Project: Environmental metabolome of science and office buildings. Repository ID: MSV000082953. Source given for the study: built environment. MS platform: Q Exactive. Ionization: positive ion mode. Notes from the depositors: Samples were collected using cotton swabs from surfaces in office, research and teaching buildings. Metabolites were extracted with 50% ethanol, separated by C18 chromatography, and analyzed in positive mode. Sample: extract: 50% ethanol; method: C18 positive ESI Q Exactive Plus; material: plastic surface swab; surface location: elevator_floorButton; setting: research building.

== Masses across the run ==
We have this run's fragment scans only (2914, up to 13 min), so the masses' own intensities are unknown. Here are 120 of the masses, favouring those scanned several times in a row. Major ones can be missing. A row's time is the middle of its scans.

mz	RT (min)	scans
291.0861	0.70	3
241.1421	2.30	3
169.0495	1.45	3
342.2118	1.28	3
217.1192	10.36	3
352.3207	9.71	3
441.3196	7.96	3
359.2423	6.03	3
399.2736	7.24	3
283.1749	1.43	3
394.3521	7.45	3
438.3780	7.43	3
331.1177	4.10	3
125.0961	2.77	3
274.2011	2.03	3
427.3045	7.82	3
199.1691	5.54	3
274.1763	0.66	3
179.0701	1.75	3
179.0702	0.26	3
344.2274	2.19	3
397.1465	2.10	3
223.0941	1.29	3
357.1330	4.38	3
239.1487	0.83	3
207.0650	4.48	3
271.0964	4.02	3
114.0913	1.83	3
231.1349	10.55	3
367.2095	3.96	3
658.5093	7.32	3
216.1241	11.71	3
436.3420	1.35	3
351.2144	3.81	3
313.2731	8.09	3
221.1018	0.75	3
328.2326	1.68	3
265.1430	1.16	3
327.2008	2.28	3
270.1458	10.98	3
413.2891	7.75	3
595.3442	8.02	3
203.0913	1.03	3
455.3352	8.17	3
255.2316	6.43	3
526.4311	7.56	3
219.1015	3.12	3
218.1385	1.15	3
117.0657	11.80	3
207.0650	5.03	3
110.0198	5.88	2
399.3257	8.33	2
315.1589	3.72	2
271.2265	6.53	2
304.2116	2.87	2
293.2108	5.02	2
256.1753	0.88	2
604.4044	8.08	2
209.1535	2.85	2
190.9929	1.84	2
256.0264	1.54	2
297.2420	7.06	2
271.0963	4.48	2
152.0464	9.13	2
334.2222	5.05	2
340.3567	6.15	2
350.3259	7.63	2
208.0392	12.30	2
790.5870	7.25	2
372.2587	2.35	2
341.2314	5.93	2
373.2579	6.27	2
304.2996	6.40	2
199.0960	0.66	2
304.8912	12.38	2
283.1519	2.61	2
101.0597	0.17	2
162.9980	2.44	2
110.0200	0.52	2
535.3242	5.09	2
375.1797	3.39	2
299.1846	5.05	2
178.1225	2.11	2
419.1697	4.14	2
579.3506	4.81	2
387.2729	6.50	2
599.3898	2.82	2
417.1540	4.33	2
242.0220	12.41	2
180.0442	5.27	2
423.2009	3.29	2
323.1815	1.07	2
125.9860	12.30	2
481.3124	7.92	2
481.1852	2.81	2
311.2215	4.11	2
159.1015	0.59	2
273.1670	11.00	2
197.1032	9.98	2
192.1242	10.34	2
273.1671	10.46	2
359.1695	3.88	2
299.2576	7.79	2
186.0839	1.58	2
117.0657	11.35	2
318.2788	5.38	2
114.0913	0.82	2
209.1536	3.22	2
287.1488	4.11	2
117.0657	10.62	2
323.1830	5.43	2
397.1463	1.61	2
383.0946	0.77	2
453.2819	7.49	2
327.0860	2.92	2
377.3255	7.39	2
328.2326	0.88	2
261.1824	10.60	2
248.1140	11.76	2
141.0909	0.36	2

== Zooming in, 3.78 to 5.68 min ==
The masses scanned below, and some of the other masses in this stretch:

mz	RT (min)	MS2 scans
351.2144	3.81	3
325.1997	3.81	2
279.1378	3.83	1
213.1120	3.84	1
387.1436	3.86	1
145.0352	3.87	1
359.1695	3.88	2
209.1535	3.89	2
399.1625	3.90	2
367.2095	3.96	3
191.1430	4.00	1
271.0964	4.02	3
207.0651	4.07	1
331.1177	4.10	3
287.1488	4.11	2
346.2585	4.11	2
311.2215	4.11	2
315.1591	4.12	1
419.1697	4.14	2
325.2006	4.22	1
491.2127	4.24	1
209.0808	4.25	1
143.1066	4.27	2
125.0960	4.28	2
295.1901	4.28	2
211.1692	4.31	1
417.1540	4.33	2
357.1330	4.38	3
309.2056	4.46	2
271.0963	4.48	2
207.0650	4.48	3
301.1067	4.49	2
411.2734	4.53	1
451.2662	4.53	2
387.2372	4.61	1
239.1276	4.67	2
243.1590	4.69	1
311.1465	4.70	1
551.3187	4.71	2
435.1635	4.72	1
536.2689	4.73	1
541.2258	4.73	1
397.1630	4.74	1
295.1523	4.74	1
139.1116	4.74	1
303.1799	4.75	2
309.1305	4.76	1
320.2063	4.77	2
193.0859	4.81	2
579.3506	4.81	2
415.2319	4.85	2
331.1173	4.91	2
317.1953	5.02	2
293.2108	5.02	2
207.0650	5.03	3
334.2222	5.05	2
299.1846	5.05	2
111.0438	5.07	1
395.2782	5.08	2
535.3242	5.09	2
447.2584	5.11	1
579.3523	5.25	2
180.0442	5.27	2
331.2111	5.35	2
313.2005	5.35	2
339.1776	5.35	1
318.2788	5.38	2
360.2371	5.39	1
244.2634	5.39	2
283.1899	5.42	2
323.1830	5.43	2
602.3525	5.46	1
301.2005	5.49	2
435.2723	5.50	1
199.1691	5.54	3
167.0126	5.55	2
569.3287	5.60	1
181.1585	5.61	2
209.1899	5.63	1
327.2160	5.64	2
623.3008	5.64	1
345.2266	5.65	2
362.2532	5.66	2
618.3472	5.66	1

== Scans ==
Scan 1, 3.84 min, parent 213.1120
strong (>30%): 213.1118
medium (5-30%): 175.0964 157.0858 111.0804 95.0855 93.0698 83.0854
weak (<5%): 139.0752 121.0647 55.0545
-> Ion formula C11H17O4+; adduct and structure open. (p = 0.99).
Fragment ions: 213.1118 C11H17O4+ precursor; 175.0964 C8H15O4+ loss of C3H2; 157.0858 C8H13O3+ loss of C3H4O; 139.0752 C8H11O2+ loss of C3H6O2; 121.0647 C8H9O+ loss of C3H8O3; 111.0804 C7H11O+; 95.0855 C7H11+; 93.0698 C7H9+; 83.0854 C6H11+; 55.0545 C4H7+

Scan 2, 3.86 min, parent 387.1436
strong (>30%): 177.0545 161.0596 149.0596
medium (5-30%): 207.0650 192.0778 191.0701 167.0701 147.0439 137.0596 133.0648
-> Ion formula C21H23O7+; adduct and structure open. (p = 1.00).
Fragment ions: 207.0650 C11H11O4+; 192.0778 C11H12O3+•; 191.0701 C11H11O3+; 177.0545 C10H9O3+; 167.0701 C9H11O3+; 161.0596 C10H9O2+; 149.0596 C9H9O2+; 147.0439 C9H7O2+; 137.0596 C8H9O2+; 133.0648 C9H9O+

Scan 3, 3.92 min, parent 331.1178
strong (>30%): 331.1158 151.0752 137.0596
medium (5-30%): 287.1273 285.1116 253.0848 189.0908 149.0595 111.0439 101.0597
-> Ion formula C18H19O6+; adduct and structure open. (p = 0.98).
Fragment ions: 331.1158 C18H19O6+ precursor; 287.1273 C17H19O4+ loss of CO2; 285.1116 C17H17O4+ loss of CH2O2; 253.0848 C16H13O3+ loss of C2H6O3; 189.0908 C12H13O2+; 151.0752 C9H11O2+; 149.0595 C9H9O2+; 137.0596 C8H9O2+; 111.0439 C6H7O2+; 101.0597 C5H9O2+

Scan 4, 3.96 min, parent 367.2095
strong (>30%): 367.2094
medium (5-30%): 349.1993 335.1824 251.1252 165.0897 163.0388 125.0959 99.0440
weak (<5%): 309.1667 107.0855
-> Likely formula C18H32O6 ([M+Na]+, ion C18H32NaO6+). This scan alone may not settle the call. (p = 0.83).
Fragment ions: 367.2094 C18H32NaO6+ precursor; 349.1993 C18H30NaO5+ loss of H2O; 335.1824 C17H28NaO5+ loss of CH4O; 309.1667 C15H26NaO5+ loss of C3H6O; 251.1252 C12H20NaO4+; 163.0388 C9H7O3+; 125.0959 C8H13O+; 107.0855 C8H11+; 99.0440 C5H7O2+
Ranked candidates for C18H32O6 [M+Na]+: 7% delta14-9-PhytoF, CCC(O)C=CC(O)C1CC(O)C(CCCCCCCC(=O)O)O1; 4% delta10-13-PhytoF, CCC1OC(C(O)C=CC(O)CCCCCCCC(=O)O)CC1O; 3% FA 18:2+4O, CCC(O)C1CC(O)C(C=CC(O)CCCCCCCC(=O)O)O1; 3% delta14-10-PhytoF, CCC(O)C=CC1OC(C(O)CCCCCCCC(=O)O)CC1O; 83% not listed

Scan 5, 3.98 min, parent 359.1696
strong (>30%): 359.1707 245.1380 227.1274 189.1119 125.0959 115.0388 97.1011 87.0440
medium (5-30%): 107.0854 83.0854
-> Tentative composition C17H27O8+.
Fragment ions: 359.1707 C17H27O8+ precursor; 245.1380 C12H21O5+; 227.1274 C12H19O4+; 189.1119 C9H17O4+; 125.0959 C8H13O+; 115.0388 C5H7O3+; 107.0854 C8H11+; 97.1011 C7H13+; 87.0440 C4H7O2+; 83.0854 C6H11+

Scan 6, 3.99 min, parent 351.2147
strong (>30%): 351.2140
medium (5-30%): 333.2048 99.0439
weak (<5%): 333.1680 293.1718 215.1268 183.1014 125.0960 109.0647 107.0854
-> Losses from the precursor: H2O to 333.2048. Small ions: 125.0960 C8H13O+, 109.0647 C7H9O+, 107.0854 C8H11+, 99.0439 C5H7O2+.

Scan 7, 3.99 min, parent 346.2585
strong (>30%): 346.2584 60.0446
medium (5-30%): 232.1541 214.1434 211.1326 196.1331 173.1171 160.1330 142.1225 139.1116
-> Tentative composition C18H36NO5+. This scan alone may not settle the call. (p = 0.73).
Fragment ions: 346.2584 C18H36NO5+ precursor; 232.1541 C11H22NO4+; 214.1434 C11H20NO3+; 173.1171 C9H17O3+; 160.1330 C8H18NO2+; 142.1225 C8H16NO+; 139.1116 C9H15O+; 60.0446 C2H6NO+

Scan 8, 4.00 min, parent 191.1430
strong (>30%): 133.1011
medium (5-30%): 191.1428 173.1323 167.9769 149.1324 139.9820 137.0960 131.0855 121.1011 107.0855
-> Ion formula C13H19O+; adduct and structure open. (p = 1.00).
Fragment ions: 191.1428 C13H19O+ precursor; 173.1323 C13H17+ loss of H2O; 149.1324 C11H17+ loss of C2H2O; 137.0960 C9H13O+ loss of C4H6; 133.1011 C10H13+ loss of C3H6O; 131.0855 C10H11+ loss of C3H8O; 121.1011 C9H13+ loss of C4H6O; 107.0855 C8H11+ loss of C5H8O

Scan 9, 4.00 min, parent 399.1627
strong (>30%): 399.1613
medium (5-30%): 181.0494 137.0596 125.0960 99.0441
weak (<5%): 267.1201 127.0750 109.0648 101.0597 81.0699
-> Tentative composition C17H28NaO9+. This scan alone may not settle the call. (p = 0.63).
Fragment ions: 399.1613 C17H28NaO9+ precursor; 267.1201 C12H20NaO5+; 181.0494 C9H9O4+; 137.0596 C8H9O2+; 127.0750 C7H11O2+; 125.0960 C8H13O+; 109.0648 C7H9O+; 101.0597 C5H9O2+; 99.0441 C5H7O2+; 81.0699 C6H9+

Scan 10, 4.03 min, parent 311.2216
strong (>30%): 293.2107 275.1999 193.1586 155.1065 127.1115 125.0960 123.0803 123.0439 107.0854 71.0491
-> Ion formula C18H31O4+; adduct and structure open. (p = 1.00).
Fragment ions: 293.2107 C18H29O3+ loss of H2O; 275.1999 C18H27O2+ loss of 2 H2O; 193.1586 C13H21O+; 155.1065 C9H15O2+; 127.1115 C8H15O+; 125.0960 C8H13O+; 123.0803 C8H11O+; 123.0439 C7H7O2+; 107.0854 C8H11+; 71.0491 C4H7O+

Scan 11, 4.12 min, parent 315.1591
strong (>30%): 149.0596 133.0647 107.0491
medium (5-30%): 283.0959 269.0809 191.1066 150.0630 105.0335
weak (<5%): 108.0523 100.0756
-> [M+H]+ of C19H22O4; probably Platyphyllonol, O=C(CCc1ccc(O)cc1)CC(O)CCc1ccc(O)cc1 or a near isomer. (p = 0.82). Class: Diarylheptanoids.
Fragment ions: 191.1066 C12H15O2+; 149.0596 C9H9O2+; 133.0647 C9H9O+; 107.0491 C7H7O+; 105.0335 C7H5O+
Ranked candidates for C19H22O4 [M+H]+: 18% Platyphyllonol, O=C(CCc1ccc(O)cc1)CC(O)CCc1ccc(O)cc1; 82% not listed

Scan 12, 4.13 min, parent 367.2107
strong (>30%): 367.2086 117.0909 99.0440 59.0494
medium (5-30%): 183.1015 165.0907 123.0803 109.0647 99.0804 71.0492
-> Tentative composition C20H31O6+. This scan alone may not settle the call. (p = 0.90).
Fragment ions: 367.2086 C20H31O6+ precursor; 183.1015 C10H15O3+; 165.0907 C10H13O2+; 123.0803 C8H11O+; 117.0909 C6H13O2+; 109.0647 C7H9O+; 99.0804 C6H11O+; 99.0440 C5H7O2+; 71.0492 C4H7O+; 59.0494 C3H7O+

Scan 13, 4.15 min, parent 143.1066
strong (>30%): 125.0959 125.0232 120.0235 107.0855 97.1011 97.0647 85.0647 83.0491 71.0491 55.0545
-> Ion formula C8H15O2+; adduct and structure open. (p = 1.00).
Fragment ions: 125.0959 C8H13O+ loss of H2O; 107.0855 C8H11+ loss of 2 H2O; 97.1011 C7H13+ loss of CH2O2; 97.0647 C6H9O+ loss of C2H6O; 85.0647 C5H9O+ loss of C3H6O; 83.0491 C5H7O+ loss of C3H8O; 71.0491 C4H7O+ loss of C4H8O; 55.0545 C4H7+ loss of C4H8O2

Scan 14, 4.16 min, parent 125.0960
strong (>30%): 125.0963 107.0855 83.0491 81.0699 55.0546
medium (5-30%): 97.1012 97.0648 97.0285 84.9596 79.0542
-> Ion formula C8H13O+; adduct and structure open. (p = 0.99).
Fragment ions: 125.0963 C8H13O+ precursor; 107.0855 C8H11+ loss of H2O; 97.1012 C7H13+ loss of CO; 97.0648 C6H9O+ loss of C2H4; 83.0491 C5H7O+ loss of C3H6; 81.0699 C6H9+ loss of C2H4O; 79.0542 C6H7+ loss of C2H6O; 55.0546 C4H7+ loss of C4H6O

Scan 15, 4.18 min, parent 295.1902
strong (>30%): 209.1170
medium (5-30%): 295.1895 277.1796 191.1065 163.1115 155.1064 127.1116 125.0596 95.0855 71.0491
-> Ion formula C17H27O4+; adduct and structure open. (p = 1.00).
Fragment ions: 295.1895 C17H27O4+ precursor; 277.1796 C17H25O3+ loss of H2O; 209.1170 C12H17O3+ loss of C5H10O; 191.1065 C12H15O2+; 163.1115 C11H15O+; 155.1064 C9H15O2+; 127.1116 C8H15O+; 125.0596 C7H9O2+; 95.0855 C7H11+; 71.0491 C4H7O+

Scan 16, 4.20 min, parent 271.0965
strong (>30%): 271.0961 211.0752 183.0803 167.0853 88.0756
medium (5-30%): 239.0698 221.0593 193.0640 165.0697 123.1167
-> Likely formula C16H14O4 ([M+H]+, ion C16H15O4+). (p = 0.88).
Fragment ions: 271.0961 C16H15O4+ precursor; 239.0698 C15H11O3+ loss of CH4O; 221.0593 C15H9O2+; 211.0752 C14H11O2+ loss of C2H4O2; 193.0640 C14H9O+ loss of C2H6O3; 183.0803 C13H11O+ loss of C3H4O3; 167.0853 C13H11+; 165.0697 C13H9+
Ranked candidates for C16H14O4 [M+H]+: 12% COc1cc(C=Cc2ccc(O)c(C=O)c2)ccc1O; 5% COc1cc(C=Cc2ccc(O)cc2)cc(C=O)c1O (in silico); 83% not listed

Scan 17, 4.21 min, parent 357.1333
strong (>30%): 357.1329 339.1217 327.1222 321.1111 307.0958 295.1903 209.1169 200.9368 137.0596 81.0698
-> Tentative composition C20H21O6+. (p = 0.84).
Fragment ions: 357.1329 C20H21O6+ precursor; 339.1217 C20H19O5+ loss of H2O; 327.1222 C19H19O5+ loss of CH2O; 321.1111 C20H17O4+ loss of 2 H2O; 307.0958 C19H15O4+; 209.1169 C12H17O3+; 137.0596 C8H9O2+; 81.0698 C6H9+

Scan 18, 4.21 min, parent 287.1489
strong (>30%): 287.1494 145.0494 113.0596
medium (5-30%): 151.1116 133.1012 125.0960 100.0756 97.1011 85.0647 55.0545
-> Tentatively C=C(C)C(=O)OCCOCCOCCOC(=O)C(=C)C (C14H22O6, [M+H]+). This scan alone may not settle the call. (p = 0.62).
Fragment ions: 287.1494 C14H23O6+ precursor; 151.1116 C10H15O+; 145.0494 C6H9O4+; 133.1012 C10H13+; 125.0960 C8H13O+; 113.0596 C6H9O2+; 97.1011 C7H13+; 85.0647 C5H9O+; 55.0545 C4H7+
Ranked candidates for C14H22O6 [M+H]+: 62% C=C(C)C(=O)OCCOCCOCCOC(=O)C(=C)C; 38% not listed

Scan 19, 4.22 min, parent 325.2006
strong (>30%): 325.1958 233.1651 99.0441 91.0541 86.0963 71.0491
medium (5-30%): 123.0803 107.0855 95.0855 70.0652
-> Small ions: 123.0803 C8H11O+, 107.0855 C8H11+, 99.0441 C5H7O2+, 95.0855 C7H11+, 91.0541 C7H7+, 86.0963 C5H12N+, 71.0491 C4H7O+, 70.0652 C4H8N+. Possible markers: 91.0541 (benzyl or tropylium), 86.0963 (leucine or isoleucine immonium), 70.0652 (proline immonium).

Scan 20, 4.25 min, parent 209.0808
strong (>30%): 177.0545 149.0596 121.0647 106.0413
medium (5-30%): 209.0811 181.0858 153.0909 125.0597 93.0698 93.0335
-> Ion formula C11H13O4+; adduct and structure open. (p = 1.00).
Fragment ions: 209.0811 C11H13O4+ precursor; 181.0858 C10H13O3+ loss of CO; 177.0545 C10H9O3+ loss of CH4O; 153.0909 C9H13O2+ loss of C2O2; 149.0596 C9H9O2+ loss of C2H4O2; 125.0597 C7H9O2+ loss of C4H4O2; 121.0647 C8H9O+ loss of C3H4O3; 106.0413 C7H6O+•; 93.0698 C7H9+; 93.0335 C6H5O+

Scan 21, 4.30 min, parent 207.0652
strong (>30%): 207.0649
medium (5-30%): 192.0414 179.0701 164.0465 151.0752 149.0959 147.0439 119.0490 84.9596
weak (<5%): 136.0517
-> Ion formula C11H11O4+; adduct and structure open. (p = 1.00).
Fragment ions: 207.0649 C11H11O4+ precursor; 192.0414 C10H8O4+•; 179.0701 C10H11O3+ loss of CO; 164.0465 C9H8O3+•; 151.0752 C9H11O2+ loss of C2O2; 147.0439 C9H7O2+ loss of C2H4O2; 136.0517 C8H8O2+•; 119.0490 C8H7O+ loss of C3H4O3

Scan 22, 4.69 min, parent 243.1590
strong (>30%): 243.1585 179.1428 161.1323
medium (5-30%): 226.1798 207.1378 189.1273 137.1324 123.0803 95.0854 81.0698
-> Likely formula C13H22O4 ([M+H]+, ion C13H23O4+). (p = 0.94). Class: Fatty Acyls.
Fragment ions: 243.1585 C13H23O4+ precursor; 207.1378 C13H19O2+ loss of 2 H2O; 189.1273 C13H17O+ loss of 3 H2O; 179.1428 C12H19O+ loss of CH2O2 + H2O; 161.1323 C12H17+; 137.1324 C10H17+; 123.0803 C8H11O+; 95.0854 C7H11+; 81.0698 C6H9+

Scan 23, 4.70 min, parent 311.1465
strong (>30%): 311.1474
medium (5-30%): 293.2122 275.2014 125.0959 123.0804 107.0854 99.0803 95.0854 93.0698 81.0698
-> Ion formula C14H24NaO6+; adduct and structure open. Another ion of the same compound would help confirm this. (p = 0.93).
Fragment ions: 311.1474 C14H24NaO6+ precursor; 125.0959 C8H13O+; 123.0804 C8H11O+; 107.0854 C8H11+; 99.0803 C6H11O+; 95.0854 C7H11+; 93.0698 C7H9+; 81.0698 C6H9+

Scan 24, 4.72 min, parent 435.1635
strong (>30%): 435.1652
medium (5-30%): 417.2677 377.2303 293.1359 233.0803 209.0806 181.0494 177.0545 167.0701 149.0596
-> Not annotated.

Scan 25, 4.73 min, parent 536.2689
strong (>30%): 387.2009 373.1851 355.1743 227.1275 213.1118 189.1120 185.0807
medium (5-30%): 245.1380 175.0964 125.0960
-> Tentative composition C24H42NO12+.
Fragment ions: 387.2009 C19H31O8+; 373.1851 C18H29O8+; 355.1743 C18H27O7+; 245.1380 C12H21O5+; 227.1275 C12H19O4+; 213.1118 C11H17O4+; 189.1120 C9H17O4+; 185.0807 C9H13O4+; 175.0964 C8H15O4+; 125.0960 C8H13O+

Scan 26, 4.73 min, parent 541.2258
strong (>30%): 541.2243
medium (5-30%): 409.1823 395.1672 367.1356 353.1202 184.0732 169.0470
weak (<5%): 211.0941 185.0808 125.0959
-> Losses from the precursor: C6H10O4 to 395.1672. Small ions: 125.0959 C8H13O+. Candidate ion formulas, none certain: C24H38NaO12+ 0.20.

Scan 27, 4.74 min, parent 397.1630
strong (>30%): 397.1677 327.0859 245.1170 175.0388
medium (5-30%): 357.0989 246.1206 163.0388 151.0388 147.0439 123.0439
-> Small ions: 123.0439 C7H7O2+. Candidate ion formulas, none certain: C23H25O6+ 0.12.

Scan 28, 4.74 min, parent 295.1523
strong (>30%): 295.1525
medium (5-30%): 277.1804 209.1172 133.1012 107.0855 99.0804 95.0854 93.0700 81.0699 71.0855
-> Tentative composition C14H24NaO5+. Another ion of the same compound would help confirm this. (p = 0.70).
Fragment ions: 295.1525 C14H24NaO5+ precursor; 209.1172 C12H17O3+; 133.1012 C10H13+; 107.0855 C8H11+; 99.0804 C6H11O+; 95.0854 C7H11+; 93.0700 C7H9+; 81.0699 C6H9+; 71.0855 C5H11+

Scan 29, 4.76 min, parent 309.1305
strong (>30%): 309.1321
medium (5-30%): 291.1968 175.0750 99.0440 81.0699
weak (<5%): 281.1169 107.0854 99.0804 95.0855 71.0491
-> Tentatively C=C(C)C(=O)OCCOCCOCCOC(=O)C(=C)C (C14H22O6, [M+Na]+). Another ion of the same compound would help confirm this. (p = 0.56).
Fragment ions: 309.1321 C14H22NaO6+ precursor; 175.0750 C11H11O2+; 107.0854 C8H11+; 99.0804 C6H11O+; 99.0440 C5H7O2+; 95.0855 C7H11+; 81.0699 C6H9+; 71.0491 C4H7O+

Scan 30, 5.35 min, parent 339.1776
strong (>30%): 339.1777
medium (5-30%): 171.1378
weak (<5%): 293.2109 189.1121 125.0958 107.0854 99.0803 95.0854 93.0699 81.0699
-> Likely formula C16H28O6 ([M+Na]+, ion C16H28NaO6+). (p = 0.87). Class: Fatty Acyls. Another ion of the same compound would help confirm this.
Fragment ions: 339.1777 C16H28NaO6+ precursor; 189.1121 C9H17O4+; 171.1378 C10H19O2+; 125.0958 C8H13O+; 107.0854 C8H11+; 99.0803 C6H11O+; 95.0854 C7H11+; 93.0699 C7H9+; 81.0699 C6H9+

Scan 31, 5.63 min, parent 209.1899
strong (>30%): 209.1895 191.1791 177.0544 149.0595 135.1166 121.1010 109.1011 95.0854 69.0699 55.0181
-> Likely formula C14H24O ([M+H]+, ion C14H25O+). (p = 0.91).
Fragment ions: 209.1895 C14H25O+ precursor; 191.1791 C14H23+ loss of H2O; 135.1166 C10H15+ loss of C4H10O; 121.1010 C9H13+ loss of C5H12O; 109.1011 C8H13+; 95.0854 C7H11+; 69.0699 C5H9+; 55.0181 C3H3O+

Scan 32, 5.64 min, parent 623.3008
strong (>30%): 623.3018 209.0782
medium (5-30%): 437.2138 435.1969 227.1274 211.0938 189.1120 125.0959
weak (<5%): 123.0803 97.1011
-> Tentative composition C30H48NaO12+. (p = 0.58).
Fragment ions: 623.3018 C30H48NaO12+ precursor; 437.2138 C21H34NaO8+; 435.1969 C21H32NaO8+; 227.1274 C12H19O4+; 211.0938 C9H16NaO4+; 209.0782 C9H14NaO4+; 189.1120 C9H17O4+; 125.0959 C8H13O+; 123.0803 C8H11O+; 97.1011 C7H13+

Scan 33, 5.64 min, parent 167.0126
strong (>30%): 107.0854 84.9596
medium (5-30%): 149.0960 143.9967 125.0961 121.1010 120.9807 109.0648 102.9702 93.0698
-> Probably not a sample metabolite as such: calcium adduct ion, CaC5H7N2O2+. This scan alone may not settle the call. (p = 0.87)

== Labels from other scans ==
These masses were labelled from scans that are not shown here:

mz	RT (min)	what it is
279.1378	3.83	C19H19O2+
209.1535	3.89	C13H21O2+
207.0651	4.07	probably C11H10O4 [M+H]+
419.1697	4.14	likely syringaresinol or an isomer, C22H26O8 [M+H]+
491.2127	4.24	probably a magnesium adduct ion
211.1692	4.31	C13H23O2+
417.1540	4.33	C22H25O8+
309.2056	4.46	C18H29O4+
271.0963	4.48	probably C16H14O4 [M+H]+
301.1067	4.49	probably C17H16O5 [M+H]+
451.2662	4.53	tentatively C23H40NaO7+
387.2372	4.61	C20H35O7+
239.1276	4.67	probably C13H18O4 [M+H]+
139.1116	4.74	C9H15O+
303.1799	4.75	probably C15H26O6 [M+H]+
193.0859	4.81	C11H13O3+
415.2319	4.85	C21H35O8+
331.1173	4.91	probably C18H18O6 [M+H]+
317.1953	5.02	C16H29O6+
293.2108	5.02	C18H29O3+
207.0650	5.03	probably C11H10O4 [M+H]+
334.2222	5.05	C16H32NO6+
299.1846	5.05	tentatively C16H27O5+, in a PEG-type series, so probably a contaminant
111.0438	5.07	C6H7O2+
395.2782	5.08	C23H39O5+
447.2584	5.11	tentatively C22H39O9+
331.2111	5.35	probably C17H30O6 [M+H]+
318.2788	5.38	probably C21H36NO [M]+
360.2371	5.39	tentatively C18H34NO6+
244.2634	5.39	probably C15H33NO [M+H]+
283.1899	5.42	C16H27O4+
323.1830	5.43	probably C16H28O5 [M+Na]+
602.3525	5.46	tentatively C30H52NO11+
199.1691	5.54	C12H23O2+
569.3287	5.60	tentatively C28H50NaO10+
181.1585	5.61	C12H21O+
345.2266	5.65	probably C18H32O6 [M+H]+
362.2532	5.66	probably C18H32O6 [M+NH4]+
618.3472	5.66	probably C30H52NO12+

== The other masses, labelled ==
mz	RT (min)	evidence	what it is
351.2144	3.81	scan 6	not assigned
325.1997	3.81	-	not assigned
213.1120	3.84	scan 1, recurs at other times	C11H17O4+ (perhaps background, or a peak's tail)
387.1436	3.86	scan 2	C21H23O7+
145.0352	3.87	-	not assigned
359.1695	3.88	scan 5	tentatively C17H27O8+
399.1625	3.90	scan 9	tentatively C17H28NaO9+
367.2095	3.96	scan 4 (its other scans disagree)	probably C18H32O6 [M+Na]+
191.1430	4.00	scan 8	C13H19O+
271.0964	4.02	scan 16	probably C16H14O4 [M+H]+
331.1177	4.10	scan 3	C18H19O6+
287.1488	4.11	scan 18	tentatively C=C(C)C(=O)OCCOCCOCCOC(=O)C(=C)C, C14H22O6 [M+H]+, usually a lab contaminant
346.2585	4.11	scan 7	tentatively C18H36NO5+
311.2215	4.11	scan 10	C18H31O4+
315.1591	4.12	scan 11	likely Platyphyllonol or an isomer, C19H22O4 [M+H]+
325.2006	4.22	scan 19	not assigned
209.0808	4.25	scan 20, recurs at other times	C11H13O4+ (perhaps background, or a peak's tail)
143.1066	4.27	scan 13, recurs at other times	C8H15O2+ (perhaps background, or a peak's tail)
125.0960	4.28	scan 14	C8H13O+
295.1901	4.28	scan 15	C17H27O4+
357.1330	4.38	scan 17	tentatively C20H21O6+
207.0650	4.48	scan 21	C11H11O4+
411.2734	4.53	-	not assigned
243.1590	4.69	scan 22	probably C13H22O4 [M+H]+
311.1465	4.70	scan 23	probably C14H24NaO6+
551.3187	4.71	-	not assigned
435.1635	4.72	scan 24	not assigned
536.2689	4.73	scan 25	tentatively C24H42NO12+
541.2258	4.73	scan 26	not assigned
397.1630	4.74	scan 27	not assigned
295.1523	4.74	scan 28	tentatively C14H24NaO5+
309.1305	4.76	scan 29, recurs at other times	tentatively C=C(C)C(=O)OCCOCCOCCOC(=O)C(=C)C, C14H22O6 [M+Na]+, usually a lab contaminant (perhaps background, or a peak's tail)
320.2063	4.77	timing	probably [M+NH4]+ of the molecule that gives 303.1799 (C15H26O6)
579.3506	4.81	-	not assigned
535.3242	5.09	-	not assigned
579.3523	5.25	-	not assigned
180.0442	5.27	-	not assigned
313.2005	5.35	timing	probably [M+H-H2O]+ of the molecule that gives 331.2111 (C17H30O6)
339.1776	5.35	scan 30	probably C16H28O6 [M+Na]+
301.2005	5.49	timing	probably [M+H]+ of the molecule that gives 323.1830 (C16H28O5)
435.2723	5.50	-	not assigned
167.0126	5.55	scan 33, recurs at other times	probably a calcium adduct ion (perhaps background, or a peak's tail)
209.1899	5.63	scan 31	probably C14H24O [M+H]+
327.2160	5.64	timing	probably [M+H-H2O]+ of the molecule that gives 345.2266 (C18H32O6)
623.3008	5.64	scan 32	tentatively C30H48NaO12+

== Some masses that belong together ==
- At 4.75 min, 2 masses probably come from one molecule, C15H26O6: 303.1799 [M+H]+ and 320.2063 [M+NH4]+.
- At 5.35 min, 2 masses probably come from one molecule, C17H30O6: 331.2111 [M+H]+ and 313.2005 [M+H-H2O]+.
- At 5.43 min, 2 masses probably come from one molecule, C16H28O5: 323.1830 [M+Na]+ and 301.2005 [M+H]+.
- At 5.65 min, 2 masses probably come from one molecule, C18H32O6: 345.2266 [M+H]+ and 327.2160 [M+H-H2O]+.